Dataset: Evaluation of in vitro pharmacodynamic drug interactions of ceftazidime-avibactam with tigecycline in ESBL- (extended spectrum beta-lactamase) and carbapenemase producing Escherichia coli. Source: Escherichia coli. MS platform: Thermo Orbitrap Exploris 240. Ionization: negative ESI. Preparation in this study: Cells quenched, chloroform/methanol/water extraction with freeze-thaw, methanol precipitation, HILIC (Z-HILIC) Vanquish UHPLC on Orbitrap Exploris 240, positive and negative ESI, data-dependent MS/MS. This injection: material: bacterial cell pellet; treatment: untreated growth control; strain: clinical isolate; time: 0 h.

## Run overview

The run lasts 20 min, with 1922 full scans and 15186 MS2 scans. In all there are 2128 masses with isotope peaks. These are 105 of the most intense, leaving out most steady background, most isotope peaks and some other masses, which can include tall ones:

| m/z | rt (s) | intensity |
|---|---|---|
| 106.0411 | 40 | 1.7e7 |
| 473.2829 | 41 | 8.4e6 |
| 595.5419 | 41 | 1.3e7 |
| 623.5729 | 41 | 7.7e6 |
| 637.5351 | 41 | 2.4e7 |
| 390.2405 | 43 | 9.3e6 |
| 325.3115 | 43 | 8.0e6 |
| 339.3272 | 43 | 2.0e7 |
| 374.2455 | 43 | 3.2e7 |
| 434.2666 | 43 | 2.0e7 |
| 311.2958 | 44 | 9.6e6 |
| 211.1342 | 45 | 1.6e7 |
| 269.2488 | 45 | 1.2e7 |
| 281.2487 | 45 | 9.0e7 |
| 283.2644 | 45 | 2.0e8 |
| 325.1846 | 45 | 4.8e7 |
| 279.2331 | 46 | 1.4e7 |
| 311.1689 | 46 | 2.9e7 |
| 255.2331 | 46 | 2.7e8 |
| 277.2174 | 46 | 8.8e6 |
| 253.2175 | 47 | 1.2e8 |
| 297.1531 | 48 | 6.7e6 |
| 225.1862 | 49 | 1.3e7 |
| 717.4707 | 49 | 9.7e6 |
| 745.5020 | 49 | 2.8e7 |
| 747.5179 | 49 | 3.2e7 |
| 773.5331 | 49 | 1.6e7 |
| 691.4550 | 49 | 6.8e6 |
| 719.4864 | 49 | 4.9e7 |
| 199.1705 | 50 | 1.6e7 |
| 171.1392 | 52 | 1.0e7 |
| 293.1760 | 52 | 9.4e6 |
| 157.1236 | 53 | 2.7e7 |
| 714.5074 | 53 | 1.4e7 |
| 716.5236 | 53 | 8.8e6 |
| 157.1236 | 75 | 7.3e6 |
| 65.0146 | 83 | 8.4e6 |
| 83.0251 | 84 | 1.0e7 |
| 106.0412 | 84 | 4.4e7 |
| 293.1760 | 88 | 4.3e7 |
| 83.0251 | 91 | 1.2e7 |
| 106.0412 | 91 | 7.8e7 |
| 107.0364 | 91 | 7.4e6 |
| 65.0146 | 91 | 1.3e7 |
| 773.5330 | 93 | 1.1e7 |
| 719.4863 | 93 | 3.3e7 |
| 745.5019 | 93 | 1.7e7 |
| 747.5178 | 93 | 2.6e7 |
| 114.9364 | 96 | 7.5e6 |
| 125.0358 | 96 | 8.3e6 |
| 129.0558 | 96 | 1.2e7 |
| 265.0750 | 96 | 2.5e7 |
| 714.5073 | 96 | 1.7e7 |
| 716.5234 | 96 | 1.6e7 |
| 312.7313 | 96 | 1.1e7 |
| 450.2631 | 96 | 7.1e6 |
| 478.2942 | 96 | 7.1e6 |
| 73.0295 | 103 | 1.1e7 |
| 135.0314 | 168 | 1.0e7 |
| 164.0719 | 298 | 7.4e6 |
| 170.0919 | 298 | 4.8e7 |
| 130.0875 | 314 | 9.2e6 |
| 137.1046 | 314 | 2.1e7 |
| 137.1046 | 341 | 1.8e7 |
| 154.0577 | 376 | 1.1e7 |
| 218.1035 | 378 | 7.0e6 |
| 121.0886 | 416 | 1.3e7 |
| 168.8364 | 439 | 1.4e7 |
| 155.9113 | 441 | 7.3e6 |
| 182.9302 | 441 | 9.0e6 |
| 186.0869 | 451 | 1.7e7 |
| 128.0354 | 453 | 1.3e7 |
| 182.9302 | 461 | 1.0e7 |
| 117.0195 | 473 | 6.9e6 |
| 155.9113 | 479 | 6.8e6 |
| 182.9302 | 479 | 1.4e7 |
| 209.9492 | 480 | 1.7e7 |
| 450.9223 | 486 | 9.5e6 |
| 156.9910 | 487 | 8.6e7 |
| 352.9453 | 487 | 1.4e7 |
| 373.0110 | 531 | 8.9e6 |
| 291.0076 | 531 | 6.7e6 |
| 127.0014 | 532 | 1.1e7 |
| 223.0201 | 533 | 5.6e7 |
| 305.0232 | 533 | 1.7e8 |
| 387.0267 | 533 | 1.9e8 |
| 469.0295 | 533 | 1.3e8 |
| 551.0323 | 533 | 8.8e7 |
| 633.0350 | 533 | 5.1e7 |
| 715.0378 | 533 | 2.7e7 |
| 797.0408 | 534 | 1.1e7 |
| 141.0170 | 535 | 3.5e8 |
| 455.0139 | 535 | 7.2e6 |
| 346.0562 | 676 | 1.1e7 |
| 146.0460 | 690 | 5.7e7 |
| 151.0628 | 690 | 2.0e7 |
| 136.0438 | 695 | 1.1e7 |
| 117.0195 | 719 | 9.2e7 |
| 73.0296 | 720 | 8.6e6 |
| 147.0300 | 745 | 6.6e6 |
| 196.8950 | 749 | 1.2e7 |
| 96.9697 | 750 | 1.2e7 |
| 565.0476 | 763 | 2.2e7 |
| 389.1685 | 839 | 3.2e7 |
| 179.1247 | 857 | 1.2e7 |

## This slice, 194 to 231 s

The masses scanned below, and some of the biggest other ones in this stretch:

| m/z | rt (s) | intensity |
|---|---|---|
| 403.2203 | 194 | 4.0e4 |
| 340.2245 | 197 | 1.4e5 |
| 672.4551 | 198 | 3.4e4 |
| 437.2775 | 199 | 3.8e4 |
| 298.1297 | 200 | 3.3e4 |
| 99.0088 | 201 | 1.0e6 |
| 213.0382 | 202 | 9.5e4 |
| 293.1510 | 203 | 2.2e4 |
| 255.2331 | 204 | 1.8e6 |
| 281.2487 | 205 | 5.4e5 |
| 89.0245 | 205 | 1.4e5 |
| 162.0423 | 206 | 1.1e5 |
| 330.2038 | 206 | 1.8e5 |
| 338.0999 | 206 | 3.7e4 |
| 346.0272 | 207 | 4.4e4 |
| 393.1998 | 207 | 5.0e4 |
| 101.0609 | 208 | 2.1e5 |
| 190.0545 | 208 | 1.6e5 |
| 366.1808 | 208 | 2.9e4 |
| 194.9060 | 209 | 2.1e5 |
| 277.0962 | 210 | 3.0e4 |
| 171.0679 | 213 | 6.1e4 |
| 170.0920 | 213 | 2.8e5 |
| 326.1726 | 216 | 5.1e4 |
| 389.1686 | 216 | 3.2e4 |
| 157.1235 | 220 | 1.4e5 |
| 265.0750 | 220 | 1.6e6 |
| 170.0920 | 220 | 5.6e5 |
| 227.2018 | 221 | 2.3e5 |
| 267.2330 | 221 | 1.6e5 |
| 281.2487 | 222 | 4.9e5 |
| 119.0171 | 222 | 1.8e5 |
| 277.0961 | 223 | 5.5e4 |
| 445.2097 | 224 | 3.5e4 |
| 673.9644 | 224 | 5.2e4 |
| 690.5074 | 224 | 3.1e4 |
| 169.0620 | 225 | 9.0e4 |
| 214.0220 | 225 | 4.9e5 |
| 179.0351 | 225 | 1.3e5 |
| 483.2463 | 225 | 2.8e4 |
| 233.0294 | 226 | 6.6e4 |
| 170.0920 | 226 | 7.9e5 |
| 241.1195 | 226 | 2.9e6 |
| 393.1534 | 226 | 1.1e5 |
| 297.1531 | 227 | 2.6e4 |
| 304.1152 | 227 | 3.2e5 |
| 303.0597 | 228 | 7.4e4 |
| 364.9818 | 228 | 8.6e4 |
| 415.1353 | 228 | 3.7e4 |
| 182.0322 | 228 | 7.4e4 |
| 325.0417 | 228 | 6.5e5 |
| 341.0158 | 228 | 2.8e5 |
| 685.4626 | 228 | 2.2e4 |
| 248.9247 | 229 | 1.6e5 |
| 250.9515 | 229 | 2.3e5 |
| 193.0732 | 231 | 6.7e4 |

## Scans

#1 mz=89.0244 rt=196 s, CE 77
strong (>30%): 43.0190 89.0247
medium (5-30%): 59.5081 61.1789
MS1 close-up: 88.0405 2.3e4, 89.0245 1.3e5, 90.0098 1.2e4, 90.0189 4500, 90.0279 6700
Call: The ion is C3H5O3-. A better scan would help confirm this.

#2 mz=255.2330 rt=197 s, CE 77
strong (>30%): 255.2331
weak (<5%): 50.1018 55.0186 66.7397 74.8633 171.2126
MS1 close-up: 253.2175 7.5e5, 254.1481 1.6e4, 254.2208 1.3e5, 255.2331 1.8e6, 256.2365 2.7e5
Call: The ion is C16H31O2-. A better scan would help confirm this.

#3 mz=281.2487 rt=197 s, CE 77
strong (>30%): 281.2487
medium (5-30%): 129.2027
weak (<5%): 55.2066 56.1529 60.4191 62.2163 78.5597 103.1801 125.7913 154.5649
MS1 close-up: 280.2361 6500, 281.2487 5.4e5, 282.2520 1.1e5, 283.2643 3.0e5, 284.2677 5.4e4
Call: The ion is C18H33O2-. A better scan would help confirm this.

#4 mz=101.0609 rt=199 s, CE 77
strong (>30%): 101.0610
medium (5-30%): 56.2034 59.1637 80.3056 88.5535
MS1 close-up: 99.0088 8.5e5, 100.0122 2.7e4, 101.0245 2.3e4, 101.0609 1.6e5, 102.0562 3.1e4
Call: The ion is C5H9O2-. A better scan would help confirm this.

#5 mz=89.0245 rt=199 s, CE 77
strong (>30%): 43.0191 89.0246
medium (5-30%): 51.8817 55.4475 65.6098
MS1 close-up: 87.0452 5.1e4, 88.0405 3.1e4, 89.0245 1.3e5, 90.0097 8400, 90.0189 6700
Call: The ion is C3H5O3-. A better scan would help confirm this.

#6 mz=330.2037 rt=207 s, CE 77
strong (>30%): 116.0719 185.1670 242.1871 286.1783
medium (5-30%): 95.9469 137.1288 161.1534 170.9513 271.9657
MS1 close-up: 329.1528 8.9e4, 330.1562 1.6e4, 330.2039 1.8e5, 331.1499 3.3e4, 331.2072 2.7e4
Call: Likely formula C15H29N3O5 ([M-H]-, ion C15H28N3O5-).
Possible structures for C15H29N3O5 [M-H]- (probability): Thr-Ile-Val, CCC(C)C(NC(=O)C(N)C(C)O)C(=O)NC(C(=O)O)C(C)C: 0.10; Thr-Leu-Val, CC(C)CC(NC(=O)C(N)C(C)O)C(=O)NC(C(=O)O)C(C)C: 0.09; none of these: 0.81

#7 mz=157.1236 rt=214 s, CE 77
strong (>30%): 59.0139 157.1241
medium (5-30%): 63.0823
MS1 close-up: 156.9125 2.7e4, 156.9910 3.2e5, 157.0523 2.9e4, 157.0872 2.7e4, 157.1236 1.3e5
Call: Likely formula C9H18O2 ([M-H]-, ion C9H17O2-). The spectrum may be mixed.

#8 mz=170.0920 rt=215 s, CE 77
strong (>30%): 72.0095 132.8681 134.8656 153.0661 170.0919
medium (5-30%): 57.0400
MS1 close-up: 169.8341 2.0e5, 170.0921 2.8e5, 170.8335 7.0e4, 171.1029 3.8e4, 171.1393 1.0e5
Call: Losses from the precursor: NH3 to 153.0661.

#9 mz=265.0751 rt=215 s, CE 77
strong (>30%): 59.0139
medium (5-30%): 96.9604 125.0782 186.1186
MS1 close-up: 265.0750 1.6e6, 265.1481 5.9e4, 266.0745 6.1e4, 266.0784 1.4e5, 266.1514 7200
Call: Likely formula C10H18O6S ([M-H]-, ion C10H17O6S-). A better scan would help confirm this.

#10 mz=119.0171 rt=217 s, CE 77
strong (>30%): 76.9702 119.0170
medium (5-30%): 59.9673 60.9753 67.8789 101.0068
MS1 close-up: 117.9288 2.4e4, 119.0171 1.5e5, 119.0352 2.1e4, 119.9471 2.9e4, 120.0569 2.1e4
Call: Ion formula probably C4H7O2S-.

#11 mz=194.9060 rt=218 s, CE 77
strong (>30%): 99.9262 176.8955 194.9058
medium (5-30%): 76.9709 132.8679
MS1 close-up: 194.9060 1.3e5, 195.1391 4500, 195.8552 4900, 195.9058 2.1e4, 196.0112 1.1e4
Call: Likely inorganic or metal-containing ion.

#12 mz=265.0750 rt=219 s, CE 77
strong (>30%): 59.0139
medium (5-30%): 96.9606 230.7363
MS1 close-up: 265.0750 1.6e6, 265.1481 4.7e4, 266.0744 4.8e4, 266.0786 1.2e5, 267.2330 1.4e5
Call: The ion is C10H17O6S-. A better scan would help confirm this.

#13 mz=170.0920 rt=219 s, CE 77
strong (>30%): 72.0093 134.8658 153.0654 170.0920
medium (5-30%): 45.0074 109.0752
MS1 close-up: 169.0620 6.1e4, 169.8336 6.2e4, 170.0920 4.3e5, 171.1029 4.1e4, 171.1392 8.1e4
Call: Losses from the precursor: NH3 to 153.0654.

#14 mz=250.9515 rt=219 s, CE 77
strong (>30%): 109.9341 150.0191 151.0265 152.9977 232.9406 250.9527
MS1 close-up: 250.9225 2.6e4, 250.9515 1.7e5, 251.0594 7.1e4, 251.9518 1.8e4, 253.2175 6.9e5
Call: Likely inorganic or metal-containing ion. A better scan would help confirm this.

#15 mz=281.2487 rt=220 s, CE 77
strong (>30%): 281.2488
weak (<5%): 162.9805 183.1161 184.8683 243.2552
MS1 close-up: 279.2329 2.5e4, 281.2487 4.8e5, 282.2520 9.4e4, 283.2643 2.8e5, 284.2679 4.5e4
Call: The ion is C18H33O2-. May be an in-source fragment.

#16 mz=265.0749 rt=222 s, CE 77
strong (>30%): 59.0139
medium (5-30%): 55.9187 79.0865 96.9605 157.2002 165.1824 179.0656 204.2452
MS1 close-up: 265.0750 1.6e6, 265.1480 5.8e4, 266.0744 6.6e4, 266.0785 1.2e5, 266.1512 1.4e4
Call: The ion is C10H17O6S-. A better scan would help confirm this.

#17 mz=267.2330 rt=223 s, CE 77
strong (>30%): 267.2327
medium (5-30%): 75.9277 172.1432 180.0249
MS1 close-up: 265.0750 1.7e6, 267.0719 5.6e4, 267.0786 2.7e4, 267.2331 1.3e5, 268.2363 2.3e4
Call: Ion formula probably C17H31O2-.

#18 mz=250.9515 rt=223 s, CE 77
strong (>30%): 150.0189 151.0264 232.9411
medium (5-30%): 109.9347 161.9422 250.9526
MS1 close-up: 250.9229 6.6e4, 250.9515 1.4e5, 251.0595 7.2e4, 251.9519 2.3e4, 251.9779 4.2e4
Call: Likely inorganic or metal-containing ion. A better scan would help confirm this.

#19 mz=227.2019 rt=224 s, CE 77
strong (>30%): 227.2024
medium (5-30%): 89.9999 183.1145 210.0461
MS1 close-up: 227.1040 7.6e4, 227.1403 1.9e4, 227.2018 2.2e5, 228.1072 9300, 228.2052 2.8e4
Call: Ion formula probably C14H27O2-.

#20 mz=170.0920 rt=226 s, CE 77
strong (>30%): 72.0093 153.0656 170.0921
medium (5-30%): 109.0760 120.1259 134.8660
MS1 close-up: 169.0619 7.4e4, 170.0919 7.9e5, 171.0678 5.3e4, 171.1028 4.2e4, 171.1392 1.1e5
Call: Losses from the precursor: NH3 to 153.0656.

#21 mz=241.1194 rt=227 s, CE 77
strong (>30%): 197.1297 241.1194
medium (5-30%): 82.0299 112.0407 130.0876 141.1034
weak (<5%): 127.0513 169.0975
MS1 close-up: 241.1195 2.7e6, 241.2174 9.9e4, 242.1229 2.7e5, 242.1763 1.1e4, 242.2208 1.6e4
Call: Likely formula C11H18N2O4 ([M-H]-, ion C11H17N2O4-).
Possible structures for C11H18N2O4 [M-H]- (probability): Pyroglutamylleucine, CC(C)CC(NC(=O)C1CCC(=O)N1)C(=O)O: 0.41; PyroglutamylIsoleucine, CCC(C)C(NC(=O)C1CCC(=O)N1)C(=O)O: 0.28; 2-[(5-oxopyrrolidine-2-carbonyl)amino]hexanoic acid, CCCCC(NC(=O)C1CCC(=O)N1)C(=O)O: 0.05; none of these: 0.26

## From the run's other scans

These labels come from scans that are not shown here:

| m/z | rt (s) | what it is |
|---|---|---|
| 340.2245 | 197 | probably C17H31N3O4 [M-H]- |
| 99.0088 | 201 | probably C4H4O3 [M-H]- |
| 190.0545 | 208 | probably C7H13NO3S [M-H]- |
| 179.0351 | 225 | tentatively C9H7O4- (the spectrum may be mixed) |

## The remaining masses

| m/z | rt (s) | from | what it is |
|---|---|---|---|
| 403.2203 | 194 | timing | probably [M+NO3]- of the molecule that gives 340.2245 (C17H31N3O4) |
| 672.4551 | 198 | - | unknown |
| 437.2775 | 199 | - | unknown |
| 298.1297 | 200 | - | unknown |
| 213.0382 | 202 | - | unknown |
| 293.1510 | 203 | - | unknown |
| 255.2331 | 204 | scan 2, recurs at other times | probably C16H31O2- (perhaps background, or a peak's tail) |
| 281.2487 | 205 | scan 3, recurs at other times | probably C18H33O2- (perhaps background, or a peak's tail) |
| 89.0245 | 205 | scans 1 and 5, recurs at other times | probably C3H5O3- (perhaps background, or a peak's tail) |
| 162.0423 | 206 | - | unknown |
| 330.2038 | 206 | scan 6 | probably C15H29N3O5 [M-H]- |
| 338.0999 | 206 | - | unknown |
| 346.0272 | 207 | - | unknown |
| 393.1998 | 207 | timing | probably [M+NO3]- of the molecule that gives 330.2038 (C15H29N3O5) |
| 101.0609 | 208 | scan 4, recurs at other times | probably C5H9O2- (perhaps background, or a peak's tail) |
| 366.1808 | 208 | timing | probably [M+Cl]- of the molecule that gives 330.2038 (C15H29N3O5) |
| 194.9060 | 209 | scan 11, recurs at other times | probably an inorganic or metal-containing ion (perhaps background, or a peak's tail) |
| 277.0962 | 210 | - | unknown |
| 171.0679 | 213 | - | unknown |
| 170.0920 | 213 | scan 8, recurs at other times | unknown (perhaps background, or a peak's tail) |
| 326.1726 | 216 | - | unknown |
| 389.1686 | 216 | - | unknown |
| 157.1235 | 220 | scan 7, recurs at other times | probably C9H18O2 [M-H]- (the spectrum may be mixed) (perhaps background, or a peak's tail) |
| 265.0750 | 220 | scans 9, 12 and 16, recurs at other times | probably C10H18O6S [M-H]- (perhaps background, or a peak's tail) |
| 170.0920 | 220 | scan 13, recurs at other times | unknown (perhaps background, or a peak's tail) |
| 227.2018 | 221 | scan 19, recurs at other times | tentatively C14H27O2- (perhaps background, or a peak's tail) |
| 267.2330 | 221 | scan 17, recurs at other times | tentatively C17H31O2- (perhaps background, or a peak's tail) |
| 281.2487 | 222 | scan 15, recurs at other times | probably C18H33O2- (perhaps background, or a peak's tail) |
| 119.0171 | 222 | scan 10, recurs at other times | tentatively C4H7O2S- (perhaps background, or a peak's tail) |
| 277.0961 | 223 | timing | probably [M+Cl]- of the molecule that gives 241.1195 (C11H18N2O4) |
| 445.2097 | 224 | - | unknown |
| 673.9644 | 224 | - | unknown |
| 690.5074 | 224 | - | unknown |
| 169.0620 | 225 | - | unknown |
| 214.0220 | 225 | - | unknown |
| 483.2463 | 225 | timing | probably [2M-H]- of the molecule that gives 241.1195 (C11H18N2O4) |
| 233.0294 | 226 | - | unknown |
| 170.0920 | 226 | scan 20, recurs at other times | unknown (perhaps background, or a peak's tail) |
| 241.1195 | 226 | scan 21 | probably C11H18N2O4 [M-H]- |
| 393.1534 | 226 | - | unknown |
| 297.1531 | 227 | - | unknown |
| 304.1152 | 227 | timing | probably [M+NO3]- of the molecule that gives 241.1195 (C11H18N2O4) |
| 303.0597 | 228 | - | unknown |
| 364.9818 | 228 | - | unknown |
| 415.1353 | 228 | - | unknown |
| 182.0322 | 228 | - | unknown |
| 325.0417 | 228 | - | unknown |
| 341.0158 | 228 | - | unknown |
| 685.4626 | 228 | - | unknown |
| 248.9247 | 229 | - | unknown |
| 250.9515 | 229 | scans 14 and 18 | probably an inorganic or metal-containing ion |
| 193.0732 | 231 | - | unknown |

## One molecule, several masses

- At 197 s, 2 masses probably come from one molecule, C17H31N3O4: 340.2245 [M-H]- and 403.2203 [M+NO3]-.
- At 206 s, 3 masses probably come from one molecule, C15H29N3O5: 330.2038 [M-H]-, 366.1808 [M+Cl]- and 393.1998 [M+NO3]-.
- At 226 s, 4 masses probably come from one molecule, C11H18N2O4: 241.1195 [M-H]-, 277.0961 [M+Cl]-, 304.1152 [M+NO3]- and 483.2463 [2M-H]-.